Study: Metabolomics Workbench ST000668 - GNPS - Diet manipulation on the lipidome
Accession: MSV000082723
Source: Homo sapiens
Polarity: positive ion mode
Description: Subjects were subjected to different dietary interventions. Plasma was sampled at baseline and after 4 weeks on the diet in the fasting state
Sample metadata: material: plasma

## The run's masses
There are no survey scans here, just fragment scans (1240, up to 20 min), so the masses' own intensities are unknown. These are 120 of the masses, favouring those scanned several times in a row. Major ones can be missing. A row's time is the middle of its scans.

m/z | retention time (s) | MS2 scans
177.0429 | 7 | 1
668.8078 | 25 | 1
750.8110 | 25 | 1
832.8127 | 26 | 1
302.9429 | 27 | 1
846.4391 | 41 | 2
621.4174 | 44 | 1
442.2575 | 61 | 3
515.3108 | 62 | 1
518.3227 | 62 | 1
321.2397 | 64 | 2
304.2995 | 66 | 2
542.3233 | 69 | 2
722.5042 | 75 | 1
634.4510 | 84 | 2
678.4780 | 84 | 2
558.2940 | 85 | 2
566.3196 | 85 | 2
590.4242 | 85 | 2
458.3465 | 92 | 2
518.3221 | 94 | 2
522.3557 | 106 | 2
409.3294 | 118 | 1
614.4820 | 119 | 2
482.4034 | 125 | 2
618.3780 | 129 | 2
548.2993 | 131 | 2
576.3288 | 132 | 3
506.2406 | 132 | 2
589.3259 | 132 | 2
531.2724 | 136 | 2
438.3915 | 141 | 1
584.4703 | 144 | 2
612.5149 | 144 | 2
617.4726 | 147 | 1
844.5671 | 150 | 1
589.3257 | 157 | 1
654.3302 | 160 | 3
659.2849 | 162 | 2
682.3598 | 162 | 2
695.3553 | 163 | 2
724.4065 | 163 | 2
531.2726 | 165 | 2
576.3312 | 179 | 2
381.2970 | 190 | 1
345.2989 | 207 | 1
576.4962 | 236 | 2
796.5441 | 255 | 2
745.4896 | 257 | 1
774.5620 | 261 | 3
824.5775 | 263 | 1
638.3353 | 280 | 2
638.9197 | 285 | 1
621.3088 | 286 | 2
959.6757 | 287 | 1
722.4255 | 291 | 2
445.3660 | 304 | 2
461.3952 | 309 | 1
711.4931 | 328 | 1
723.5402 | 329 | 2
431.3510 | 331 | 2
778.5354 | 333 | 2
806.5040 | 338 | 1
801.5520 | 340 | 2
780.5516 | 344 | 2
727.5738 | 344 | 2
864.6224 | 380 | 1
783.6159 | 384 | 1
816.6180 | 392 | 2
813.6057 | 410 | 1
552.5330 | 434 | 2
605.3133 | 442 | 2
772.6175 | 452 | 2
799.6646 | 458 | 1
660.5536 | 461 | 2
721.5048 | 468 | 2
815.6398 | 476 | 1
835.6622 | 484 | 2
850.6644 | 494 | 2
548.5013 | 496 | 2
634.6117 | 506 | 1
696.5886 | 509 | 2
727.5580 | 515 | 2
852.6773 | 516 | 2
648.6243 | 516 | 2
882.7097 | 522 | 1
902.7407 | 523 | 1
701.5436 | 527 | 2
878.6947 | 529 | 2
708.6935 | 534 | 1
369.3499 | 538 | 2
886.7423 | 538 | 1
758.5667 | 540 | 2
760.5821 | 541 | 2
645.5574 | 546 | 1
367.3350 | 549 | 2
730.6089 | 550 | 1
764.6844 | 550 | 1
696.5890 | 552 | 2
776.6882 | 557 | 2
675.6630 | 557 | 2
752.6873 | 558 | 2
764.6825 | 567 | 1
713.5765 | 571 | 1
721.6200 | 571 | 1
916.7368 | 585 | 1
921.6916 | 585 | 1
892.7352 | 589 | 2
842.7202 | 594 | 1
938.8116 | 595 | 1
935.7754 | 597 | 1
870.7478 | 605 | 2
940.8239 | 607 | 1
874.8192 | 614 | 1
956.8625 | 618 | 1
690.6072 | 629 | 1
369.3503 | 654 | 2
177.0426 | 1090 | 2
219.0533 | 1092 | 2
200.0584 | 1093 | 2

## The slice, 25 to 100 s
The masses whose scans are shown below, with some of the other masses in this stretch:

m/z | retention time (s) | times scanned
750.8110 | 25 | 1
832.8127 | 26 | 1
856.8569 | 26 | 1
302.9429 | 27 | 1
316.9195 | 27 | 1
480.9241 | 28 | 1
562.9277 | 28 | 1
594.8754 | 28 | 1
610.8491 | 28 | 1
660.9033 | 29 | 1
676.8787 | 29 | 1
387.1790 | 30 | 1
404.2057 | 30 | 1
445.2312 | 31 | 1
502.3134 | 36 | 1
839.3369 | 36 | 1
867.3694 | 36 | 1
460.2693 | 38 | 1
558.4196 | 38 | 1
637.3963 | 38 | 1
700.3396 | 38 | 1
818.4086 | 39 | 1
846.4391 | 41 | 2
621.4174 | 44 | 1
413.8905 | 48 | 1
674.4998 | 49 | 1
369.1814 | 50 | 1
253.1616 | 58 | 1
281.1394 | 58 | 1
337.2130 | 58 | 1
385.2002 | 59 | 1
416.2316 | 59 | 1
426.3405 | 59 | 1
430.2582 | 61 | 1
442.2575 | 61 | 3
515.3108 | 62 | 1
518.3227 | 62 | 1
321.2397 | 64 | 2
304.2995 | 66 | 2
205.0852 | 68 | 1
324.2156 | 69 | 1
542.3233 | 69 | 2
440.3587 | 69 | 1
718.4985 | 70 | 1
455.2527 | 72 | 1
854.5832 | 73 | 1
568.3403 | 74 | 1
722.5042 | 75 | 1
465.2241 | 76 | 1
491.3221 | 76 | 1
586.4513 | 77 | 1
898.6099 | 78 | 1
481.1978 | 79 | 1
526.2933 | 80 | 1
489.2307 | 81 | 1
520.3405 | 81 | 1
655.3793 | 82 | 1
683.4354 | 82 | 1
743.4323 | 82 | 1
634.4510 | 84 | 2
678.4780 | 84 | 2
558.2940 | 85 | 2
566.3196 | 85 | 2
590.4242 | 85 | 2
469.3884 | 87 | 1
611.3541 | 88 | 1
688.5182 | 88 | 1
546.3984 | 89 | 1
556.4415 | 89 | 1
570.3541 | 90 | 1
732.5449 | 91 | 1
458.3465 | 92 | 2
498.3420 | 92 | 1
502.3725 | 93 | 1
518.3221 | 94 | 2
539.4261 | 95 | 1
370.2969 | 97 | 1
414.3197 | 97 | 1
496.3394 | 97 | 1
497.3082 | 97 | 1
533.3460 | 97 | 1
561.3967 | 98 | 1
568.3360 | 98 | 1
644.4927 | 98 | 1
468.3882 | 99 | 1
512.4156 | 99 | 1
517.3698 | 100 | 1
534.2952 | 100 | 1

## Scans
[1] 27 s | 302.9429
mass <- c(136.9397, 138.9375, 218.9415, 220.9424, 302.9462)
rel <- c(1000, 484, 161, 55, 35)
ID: Likely inorganic or metal-containing ion. Confidence 0.80.

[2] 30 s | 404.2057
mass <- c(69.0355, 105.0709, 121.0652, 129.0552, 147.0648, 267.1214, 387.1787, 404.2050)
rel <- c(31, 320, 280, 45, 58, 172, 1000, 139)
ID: Likely formula C22H26O6 ([M+NH4]+, ion C22H30NO6+). Confidence 0.99.
Annotated peaks:
121.0652 C8H9O+
129.0552 C6H9O3+
147.0648 C6H11O4+
267.1214 C14H19O5+
387.1787 C22H27O6+
404.2050 C22H30NO6+ precursor
Chance of each structure for C22H26O6 [M+NH4]+:
Cc1ccc(C2OC3COC(c4ccc(C)cc4)OC3C(C(O)CO)O2)cc1, p=0.47
Cc1cccc(C2OC3COC(c4cccc(C)c4)OC3C(C(O)CO)O2)c1, p=0.06
Cc1ccccc1C1OC2COC(c3ccccc3C)OC2C(C(O)CO)O1, p=0.05
Cc1ccc(C2OCC(C3OC(c4ccc(C)cc4)OC3C(O)CO)O2)cc1, p=0.04
something else, p=0.38

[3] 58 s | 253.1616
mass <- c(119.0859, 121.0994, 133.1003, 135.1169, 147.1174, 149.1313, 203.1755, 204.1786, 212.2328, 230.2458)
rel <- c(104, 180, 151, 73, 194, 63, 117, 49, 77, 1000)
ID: By mass alone: 147.1174 C11H15+, 135.1169 C10H15+, 133.1003 C10H13+, 119.0859 C9H11+. Formula: undetermined. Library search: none.

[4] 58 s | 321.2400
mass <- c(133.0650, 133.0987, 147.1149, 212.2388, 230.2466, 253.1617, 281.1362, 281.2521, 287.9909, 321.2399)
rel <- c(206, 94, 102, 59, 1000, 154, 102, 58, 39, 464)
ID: Best ion formula, uncertain: C18H34NaO3+. This ion alone may not settle the call. Some main peaks are unassigned, so the spectrum may be mixed.

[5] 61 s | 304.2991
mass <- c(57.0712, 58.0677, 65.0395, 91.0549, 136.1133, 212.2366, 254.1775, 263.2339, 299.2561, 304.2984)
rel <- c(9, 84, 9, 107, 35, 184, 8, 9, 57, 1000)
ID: Best ion formula, uncertain: C21H38N+. The call may need more than this one scan. Confidence 0.70.
Annotated peaks:
65.0395 C5H5+
91.0549 C7H7+
212.2366 C14H30N+
304.2984 C21H38N+ precursor
Chance of each structure for C21H38N [M]+:
Benzododecinium, CCCCCCCCCCCC[N+](C)(C)Cc1ccccc1, p=0.54
something else, p=0.46

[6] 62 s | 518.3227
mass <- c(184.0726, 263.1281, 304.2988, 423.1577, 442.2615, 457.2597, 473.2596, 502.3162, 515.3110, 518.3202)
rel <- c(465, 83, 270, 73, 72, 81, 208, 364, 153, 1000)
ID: Level 3: LPC 18:3 | C26H48NO7P | [M+H]+.
Annotated peaks:
184.0726 C5H15NO4P+
263.1281 C15H19O4+
304.2988 C21H38N+
457.2597 C23H40NO6P+•
518.3202 C26H49NO7P+ precursor

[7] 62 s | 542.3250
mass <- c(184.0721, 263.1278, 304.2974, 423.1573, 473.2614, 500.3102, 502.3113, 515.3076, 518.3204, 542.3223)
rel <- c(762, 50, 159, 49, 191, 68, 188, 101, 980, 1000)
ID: lysophosphatidylcholine; LPC 20:5; C28H48NO7P; [M+H]+.
Annotated peaks:
184.0721 C5H15NO4P+
263.1278 C15H19O4+
304.2974 C21H38N+
473.2614 C24H42O7P+
500.3102 C26H47NO6P+
542.3223 C28H49NO7P+ precursor

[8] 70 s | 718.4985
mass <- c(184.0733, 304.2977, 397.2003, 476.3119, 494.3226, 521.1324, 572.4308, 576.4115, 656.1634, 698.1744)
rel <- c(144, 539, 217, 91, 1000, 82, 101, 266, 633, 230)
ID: Best ion formula, uncertain: C38H73NO9P+. Confidence 0.56.
Annotated peaks:
184.0733 C5H15NO4P+
304.2977 C21H38N+
476.3119 C24H47NO6P+
494.3226 C24H49NO7P+

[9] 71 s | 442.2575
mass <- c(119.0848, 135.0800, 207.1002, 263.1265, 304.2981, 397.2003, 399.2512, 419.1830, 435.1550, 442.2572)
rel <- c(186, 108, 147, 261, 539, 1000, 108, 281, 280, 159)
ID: Losses from the precursor: HNCO to 399.2512, C2H7N to 397.2003. By mass alone: 119.0848 C9H11+. Formula: undetermined. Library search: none.

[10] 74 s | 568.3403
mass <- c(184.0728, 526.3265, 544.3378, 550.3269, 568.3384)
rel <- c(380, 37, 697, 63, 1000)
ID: Tentatively the lipid LPC 22:6 (C30H50NO7P, [M+H]+).

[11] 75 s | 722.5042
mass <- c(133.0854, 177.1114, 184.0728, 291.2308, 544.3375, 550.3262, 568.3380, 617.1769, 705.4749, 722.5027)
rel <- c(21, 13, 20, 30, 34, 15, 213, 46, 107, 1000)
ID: Losses from the precursor: NH3 to 705.4749. Tentative formulas, best first: C41H73NO7P+, score 0.26. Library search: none.

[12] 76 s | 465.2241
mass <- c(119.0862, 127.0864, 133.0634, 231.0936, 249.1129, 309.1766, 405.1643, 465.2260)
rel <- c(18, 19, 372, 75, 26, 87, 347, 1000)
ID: Best ion formula, uncertain: C26H34NaO6+. A better scan would help confirm this. Confidence 0.77.
Annotated peaks:
119.0862 C9H11+
133.0634 C9H9O+
249.1129 C14H17O4+
405.1643 C23H26NaO5+
465.2260 C26H34NaO6+ precursor

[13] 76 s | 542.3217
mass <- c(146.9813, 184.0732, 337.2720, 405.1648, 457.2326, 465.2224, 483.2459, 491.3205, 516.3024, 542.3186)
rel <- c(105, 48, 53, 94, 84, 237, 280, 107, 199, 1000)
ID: Tentatively the lipid LPC 18:2 (C26H50NO7P, [M+Na]+). This ion alone may not settle the call. Confidence 0.58.
Annotated peaks:
146.9813 C2H5NaO4P+
457.2326 C21H39NaO7P+
483.2459 C23H41NaO7P+
516.3024 C24H48NNaO7P+
542.3186 C26H50NNaO7P+ precursor

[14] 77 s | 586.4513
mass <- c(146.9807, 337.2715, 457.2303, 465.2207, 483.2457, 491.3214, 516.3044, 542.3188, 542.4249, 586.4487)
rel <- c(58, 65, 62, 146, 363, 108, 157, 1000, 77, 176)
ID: Best ion formula, uncertain: C29H64NO10+. A better scan would help confirm this. Some main peaks are unassigned, so the spectrum may be mixed.

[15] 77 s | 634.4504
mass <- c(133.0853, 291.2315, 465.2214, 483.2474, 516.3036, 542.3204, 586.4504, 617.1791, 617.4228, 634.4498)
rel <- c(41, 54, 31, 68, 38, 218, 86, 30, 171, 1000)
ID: Composition C33H64NO10+; not identified further.

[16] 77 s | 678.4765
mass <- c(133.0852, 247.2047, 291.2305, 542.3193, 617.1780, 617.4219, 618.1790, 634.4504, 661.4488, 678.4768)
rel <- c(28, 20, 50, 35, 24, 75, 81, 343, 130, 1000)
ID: Losses from the precursor: NH3 to 661.4488. Tentative formulas, best first: C35H68NO11+, score 0.50. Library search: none.

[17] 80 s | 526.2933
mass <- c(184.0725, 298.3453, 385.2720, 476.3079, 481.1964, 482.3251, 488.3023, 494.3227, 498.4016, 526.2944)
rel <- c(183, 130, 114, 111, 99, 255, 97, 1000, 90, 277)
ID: Best ion formula, uncertain: C27H45NO7P+. A better scan would help confirm this. Some main peaks are unassigned, so the spectrum may be mixed.

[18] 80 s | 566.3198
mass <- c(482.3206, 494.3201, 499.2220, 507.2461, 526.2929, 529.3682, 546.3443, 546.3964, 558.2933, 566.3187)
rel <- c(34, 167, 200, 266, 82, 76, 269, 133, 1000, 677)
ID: Composition C28H50NNaO7P+; not identified further. Some main peaks are unassigned, so the spectrum may be mixed.

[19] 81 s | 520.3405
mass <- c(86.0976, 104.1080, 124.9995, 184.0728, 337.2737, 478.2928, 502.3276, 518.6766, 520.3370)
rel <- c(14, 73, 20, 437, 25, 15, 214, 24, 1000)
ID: lysophosphatidylcholine; LPC 18:2; C26H50NO7P; [M+H]+.
Annotated peaks:
124.9995 C2H6O4P+
184.0728 C5H15NO4P+
337.2737 C21H37O3+
502.3276 C26H49NO6P+
520.3370 C26H51NO7P+ precursor

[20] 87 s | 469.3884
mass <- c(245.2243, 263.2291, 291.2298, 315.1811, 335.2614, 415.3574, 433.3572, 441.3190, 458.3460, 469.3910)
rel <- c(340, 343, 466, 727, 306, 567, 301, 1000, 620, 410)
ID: Best ion formula, uncertain: C28H53O5+. A better scan would help confirm this. Some main peaks are unassigned, so the spectrum may be mixed.

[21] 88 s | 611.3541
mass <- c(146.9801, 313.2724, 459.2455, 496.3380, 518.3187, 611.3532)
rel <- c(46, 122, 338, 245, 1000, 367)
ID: Best ion formula, uncertain: C31H56KO9+. This ion alone may not settle the call. Confidence 0.70.
Annotated peaks:
313.2724 C19H37O3+
496.3380 C28H48O7+•
611.3532 C31H56KO9+ precursor

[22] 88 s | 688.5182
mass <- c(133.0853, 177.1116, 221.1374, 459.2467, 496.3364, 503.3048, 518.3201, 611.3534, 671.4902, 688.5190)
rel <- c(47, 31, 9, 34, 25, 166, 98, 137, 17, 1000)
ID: Likely formula C34H70O12 ([M+NH4]+, ion C34H74NO12+).

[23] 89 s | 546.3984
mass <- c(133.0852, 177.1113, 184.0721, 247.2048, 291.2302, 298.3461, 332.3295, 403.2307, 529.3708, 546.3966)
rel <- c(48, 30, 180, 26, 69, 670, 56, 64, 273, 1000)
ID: Best ion formula, uncertain: C29H56NO8+. The call may need more than this one scan. Confidence 0.52.
Annotated peaks:
291.2302 C19H31O2+
298.3461 C20H44N+
332.3295 C23H42N+
403.2307 C20H35O8+
529.3708 C29H53O8+
546.3966 C29H56NO8+ precursor

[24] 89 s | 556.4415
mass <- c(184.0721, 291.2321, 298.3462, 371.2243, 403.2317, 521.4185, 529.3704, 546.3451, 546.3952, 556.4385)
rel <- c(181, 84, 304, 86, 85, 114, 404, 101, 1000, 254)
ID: Best ion formula, uncertain: C28H62NO9+. A better scan would help confirm this. Some main peaks are unassigned, so the spectrum may be mixed.

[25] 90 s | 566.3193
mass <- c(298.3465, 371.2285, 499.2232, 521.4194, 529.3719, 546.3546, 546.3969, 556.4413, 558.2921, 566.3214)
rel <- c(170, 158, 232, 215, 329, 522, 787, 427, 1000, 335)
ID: Composition C28H50NNaO7P+; not identified further. A better scan would help confirm this. Some main peaks are unassigned, so the spectrum may be mixed.

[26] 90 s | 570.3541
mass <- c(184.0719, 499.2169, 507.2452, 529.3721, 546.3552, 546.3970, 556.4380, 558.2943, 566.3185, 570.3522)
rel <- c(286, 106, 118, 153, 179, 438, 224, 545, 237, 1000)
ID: Best ion formula, uncertain: C30H53NO7P+. Some main peaks are unassigned, so the spectrum may be mixed.

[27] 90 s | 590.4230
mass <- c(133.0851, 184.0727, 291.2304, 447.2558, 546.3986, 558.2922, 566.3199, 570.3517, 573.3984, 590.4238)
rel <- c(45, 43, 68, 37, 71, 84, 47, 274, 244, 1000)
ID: Best ion formula, uncertain: C31H60NO9+. Confidence 0.74.
Annotated peaks:
291.2304 C19H31O2+
447.2558 C22H39O9+
546.3986 C29H56NO8+
573.3984 C31H57O9+
590.4238 C31H60NO9+ precursor

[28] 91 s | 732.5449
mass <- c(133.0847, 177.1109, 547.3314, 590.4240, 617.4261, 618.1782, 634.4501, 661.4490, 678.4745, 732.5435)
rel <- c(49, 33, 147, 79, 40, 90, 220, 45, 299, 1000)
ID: Best ion formula, uncertain: C36H78NO13+.

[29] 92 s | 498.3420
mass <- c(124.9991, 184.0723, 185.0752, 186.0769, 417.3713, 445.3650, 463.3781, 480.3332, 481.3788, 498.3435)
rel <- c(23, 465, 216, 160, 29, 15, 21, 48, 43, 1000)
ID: Best ion formula, uncertain: C24H51NO7P+. What was isolated is the M+2 isotope of that ion. Confidence 0.66.

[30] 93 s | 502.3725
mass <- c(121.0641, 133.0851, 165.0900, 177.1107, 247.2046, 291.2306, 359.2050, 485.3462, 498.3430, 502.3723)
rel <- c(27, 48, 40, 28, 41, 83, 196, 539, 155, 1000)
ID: Likely formula C27H48O7 ([M+NH4]+, ion C27H52NO7+). Confidence 0.89. Likely class: Benzene and substituted derivatives.
Annotated peaks:
121.0641 C8H9O+
165.0900 C10H13O2+
247.2046 C17H27O+
359.2050 C18H31O7+
485.3462 C27H49O7+
502.3723 C27H52NO7+ precursor
Chance of each structure for C27H48O7 [M+NH4]+:
CCCCCCC(C)(C)c1ccc(OCCOCCOCCOCCOCCOCCO)cc1, p=0.13
CCCCCCCCCc1ccc(OCCOCCOCCOCCOCCOCCO)cc1, p=0.12
something else, p=0.75

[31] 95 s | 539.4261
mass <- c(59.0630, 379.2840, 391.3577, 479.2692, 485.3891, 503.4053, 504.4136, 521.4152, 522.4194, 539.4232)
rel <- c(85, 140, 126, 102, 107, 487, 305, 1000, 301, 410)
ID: Best ion formula, uncertain: C32H59O6+. Confidence 0.66.
Annotated peaks:
379.2840 C23H39O4+
391.3577 C26H47O2+
503.4053 C32H55O4+
504.4136 C32H56O4+•
521.4152 C32H57O5+
539.4232 C32H59O6+ precursor
Chance of each structure for C32H58O6 [M+H]+:
13,20-dioxodotriacontanedioic acid, O=C(O)CCCCCCCCCCCC(=O)CCCCCCC(=O)CCCCCCCCCCCC(=O)O, p=0.13
something else, p=0.87

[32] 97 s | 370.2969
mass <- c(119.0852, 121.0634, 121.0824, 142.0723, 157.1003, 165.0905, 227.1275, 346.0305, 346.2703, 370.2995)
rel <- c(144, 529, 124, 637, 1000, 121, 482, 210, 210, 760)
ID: By mass alone: 157.1003 C12H13+, 119.0852 C9H11+. Formula: undetermined. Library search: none.

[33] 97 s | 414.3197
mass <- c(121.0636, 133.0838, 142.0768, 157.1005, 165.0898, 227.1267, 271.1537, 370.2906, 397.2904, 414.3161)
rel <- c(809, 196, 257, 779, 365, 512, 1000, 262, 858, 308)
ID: Best ion formula, uncertain: C23H44NO5+. Confidence 0.80.
Annotated peaks:
121.0636 C8H9O+
142.0768 C11H10+•
157.1005 C12H13+
165.0898 C10H13O2+
227.1267 C12H19O4+
271.1537 C14H23O5+
414.3161 C23H44NO5+ precursor

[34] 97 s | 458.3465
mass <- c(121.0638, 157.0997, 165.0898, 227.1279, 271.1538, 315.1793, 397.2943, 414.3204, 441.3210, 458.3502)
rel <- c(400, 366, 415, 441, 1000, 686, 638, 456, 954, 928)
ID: Losses from the precursor: NH3 to 441.3210. Tentative formulas, best first: C25H48NO6+, score 0.87. The first would be C25H44O6 as [M+NH4]+. Under C25H48NO6+: peaks explained: 441.3210 C25H45O6+, 414.3204 C23H44NO5+, 397.2943 C23H41O5+, 315.1793 C16H27O6+, 271.1538 C14H23O5+, 227.1279 C12H19O4+, 165.0898 C10H13O2+, 157.0997 C12H13+, 121.0638 C8H9O+. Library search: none.

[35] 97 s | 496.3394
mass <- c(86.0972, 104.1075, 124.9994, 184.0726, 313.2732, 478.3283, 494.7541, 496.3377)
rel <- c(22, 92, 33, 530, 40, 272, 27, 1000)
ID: LPC 16:0, C24H50NO7P, [M+H]+; lysophosphatidylcholine by its class-specific fragments.
Annotated peaks:
86.0972 C5H12N+
104.1075 C5H14NO+
124.9994 C2H6O4P+
184.0726 C5H15NO4P+
313.2732 C19H37O3+
478.3283 C24H49NO6P+
496.3377 C24H51NO7P+ precursor

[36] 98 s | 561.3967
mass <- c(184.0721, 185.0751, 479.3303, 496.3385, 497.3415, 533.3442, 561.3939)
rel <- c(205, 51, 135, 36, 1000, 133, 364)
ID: Likely Octaethylene glycol monododecyl ether, CCCCCCCCCCCCOCCOCCOCCOCCOCCOCCOCCOCCO or a close isomer (C28H58O9, [M+Na]+). A better scan would help confirm this. Confidence 0.71.

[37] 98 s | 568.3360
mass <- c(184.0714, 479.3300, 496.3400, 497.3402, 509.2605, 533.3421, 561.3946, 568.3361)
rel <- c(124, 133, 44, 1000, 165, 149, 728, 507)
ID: Likely formula C28H52NO7P ([M+Na]+, ion C28H52NNaO7P+). Confidence 0.76. Likely class: Glycerophospholipids. A better scan would help confirm this.
Annotated peaks:
496.3400 C24H51NO7P+
509.2605 C25H43NaO7P+
568.3361 C28H52NNaO7P+ precursor

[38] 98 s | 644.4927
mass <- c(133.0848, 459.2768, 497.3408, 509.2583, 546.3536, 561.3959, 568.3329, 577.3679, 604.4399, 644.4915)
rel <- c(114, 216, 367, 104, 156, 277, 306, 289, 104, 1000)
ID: Best ion formula, uncertain: C32H70NO11+. Some main peaks are unassigned, so the spectrum may be mixed.

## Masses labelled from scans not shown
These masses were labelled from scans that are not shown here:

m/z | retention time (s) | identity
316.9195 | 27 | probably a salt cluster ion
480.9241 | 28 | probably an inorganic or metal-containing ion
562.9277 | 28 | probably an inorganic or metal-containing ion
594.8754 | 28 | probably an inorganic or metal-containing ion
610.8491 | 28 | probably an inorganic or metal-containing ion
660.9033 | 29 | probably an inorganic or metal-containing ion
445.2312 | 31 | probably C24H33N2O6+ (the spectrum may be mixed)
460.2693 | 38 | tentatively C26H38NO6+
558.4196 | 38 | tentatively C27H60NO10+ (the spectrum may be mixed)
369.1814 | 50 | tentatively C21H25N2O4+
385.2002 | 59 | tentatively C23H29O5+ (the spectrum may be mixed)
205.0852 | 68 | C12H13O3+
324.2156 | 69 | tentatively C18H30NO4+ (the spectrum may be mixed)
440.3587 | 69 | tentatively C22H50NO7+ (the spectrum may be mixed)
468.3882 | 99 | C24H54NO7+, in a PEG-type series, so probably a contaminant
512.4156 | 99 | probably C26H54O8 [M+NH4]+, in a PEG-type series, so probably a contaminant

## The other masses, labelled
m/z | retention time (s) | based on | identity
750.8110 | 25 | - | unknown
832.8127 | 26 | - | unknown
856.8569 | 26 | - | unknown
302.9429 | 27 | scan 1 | probably an inorganic or metal-containing ion
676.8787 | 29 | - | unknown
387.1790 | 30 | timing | probably [M+H]+ of the molecule that gives 404.2057 (C22H26O6)
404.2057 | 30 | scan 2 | probably C22H26O6 [M+NH4]+
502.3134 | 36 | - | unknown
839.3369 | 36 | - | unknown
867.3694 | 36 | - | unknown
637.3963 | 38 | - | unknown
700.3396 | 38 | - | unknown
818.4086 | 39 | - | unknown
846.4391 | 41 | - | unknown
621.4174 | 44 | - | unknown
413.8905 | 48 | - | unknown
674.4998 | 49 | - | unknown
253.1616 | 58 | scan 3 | unknown
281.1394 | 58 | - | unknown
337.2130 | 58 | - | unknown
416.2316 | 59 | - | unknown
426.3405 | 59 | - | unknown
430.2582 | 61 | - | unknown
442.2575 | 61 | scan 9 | unknown
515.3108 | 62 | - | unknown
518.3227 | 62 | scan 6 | LPC 18:3, C26H48NO7P [M+H]+
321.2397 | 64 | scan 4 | tentatively C18H34NaO3+ (the spectrum may be mixed)
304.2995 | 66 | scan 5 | tentatively C21H38N+
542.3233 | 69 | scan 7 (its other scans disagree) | LPC 20:5, C28H48NO7P [M+H]+
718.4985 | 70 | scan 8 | tentatively C38H73NO9P+
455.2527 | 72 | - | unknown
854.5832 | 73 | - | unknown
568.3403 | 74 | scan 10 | tentatively LPC 22:6, C30H50NO7P [M+H]+
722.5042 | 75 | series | likely an ethoxylated polymer, one of a series with steps of C2H4O
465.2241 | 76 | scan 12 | tentatively C26H34NaO6+
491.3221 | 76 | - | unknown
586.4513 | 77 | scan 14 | tentatively C29H64NO10+ (the spectrum may be mixed)
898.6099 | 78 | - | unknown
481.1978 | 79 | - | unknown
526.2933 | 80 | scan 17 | tentatively C27H45NO7P+ (the spectrum may be mixed)
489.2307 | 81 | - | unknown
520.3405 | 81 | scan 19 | LPC 18:2, C26H50NO7P [M+H]+
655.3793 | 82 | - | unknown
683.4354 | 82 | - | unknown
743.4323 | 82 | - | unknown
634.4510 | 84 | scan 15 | probably C33H64NO10+, in a PEG-type series, so probably a contaminant
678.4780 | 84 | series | likely an ethoxylated polymer, one of a series with steps of C2H4O
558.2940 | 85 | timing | probably [M+K]+ of the molecule that gives 520.3405 (LPC 18:2)
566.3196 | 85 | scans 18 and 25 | probably C28H50NNaO7P+ (the spectrum may be mixed)
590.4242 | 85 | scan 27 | tentatively C31H60NO9+, in a PEG-type series, so probably a contaminant
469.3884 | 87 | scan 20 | tentatively C28H53O5+ (the spectrum may be mixed)
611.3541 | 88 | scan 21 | tentatively C31H56KO9+
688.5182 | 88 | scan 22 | probably C34H70O12 [M+NH4]+, in a PEG-type series, so probably a contaminant
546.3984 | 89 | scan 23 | tentatively C29H56NO8+, in a PEG-type series, so probably a contaminant
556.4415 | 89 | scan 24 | tentatively C28H62NO9+ (the spectrum may be mixed), in a PEG-type series, so probably a contaminant
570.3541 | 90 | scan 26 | tentatively C30H53NO7P+ (the spectrum may be mixed)
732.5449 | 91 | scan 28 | tentatively C36H78NO13+, in a PEG-type series, so probably a contaminant
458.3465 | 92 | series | likely an ethoxylated polymer, one of a series with steps of C2H4O
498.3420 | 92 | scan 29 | perhaps an isotope peak of C24H51NO7P+
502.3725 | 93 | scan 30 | probably C27H48O7 [M+NH4]+, in a PEG-type series, so probably a contaminant
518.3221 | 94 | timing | probably [M+Na]+ of the molecule that gives 496.3394 (LPC 16:0)
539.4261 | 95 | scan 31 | tentatively C32H59O6+
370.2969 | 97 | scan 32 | unknown
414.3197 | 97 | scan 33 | tentatively C23H44NO5+, in a PEG-type series, so probably a contaminant
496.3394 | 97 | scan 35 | LPC 16:0, C24H50NO7P [M+H]+
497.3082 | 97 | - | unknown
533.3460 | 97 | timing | probably [M+K]+ of the molecule that gives 512.4156 (C26H54O8), in a PEG-type series, so probably a contaminant
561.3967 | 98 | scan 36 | likely Octaethylene glycol monododecyl ether or an isomer, C28H58O9 [M+Na]+, usually a lab contaminant
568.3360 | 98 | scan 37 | probably C28H52NO7P [M+Na]+
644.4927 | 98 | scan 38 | tentatively C32H70NO11+ (the spectrum may be mixed), in a PEG-type series, so probably a contaminant
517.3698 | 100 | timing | probably [M+Na]+ of the molecule that gives 512.4156 (C26H54O8), in a PEG-type series, so probably a contaminant
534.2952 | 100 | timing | probably [M+K]+ of the molecule that gives 496.3394 (LPC 16:0)

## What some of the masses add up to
- At 30 s, 2 masses probably come from one molecule, C22H26O6: 404.2057 [M+NH4]+ and 387.1790 [M+H]+.
- At 81 s, 2 masses probably come from one molecule, LPC 18:2 (C26H50NO7P): 520.3405 [M+H]+ and 558.2940 [M+K]+.
- At 97 s, 3 masses probably come from one molecule, LPC 16:0 (C24H50NO7P): 496.3394 [M+H]+, 518.3221 [M+Na]+ and 534.2952 [M+K]+.
- At 99 s, 3 masses probably come from one molecule, C26H54O8, in a PEG-type series, so probably a contaminant: 512.4156 [M+NH4]+, 517.3698 [M+Na]+ and 533.3460 [M+K]+.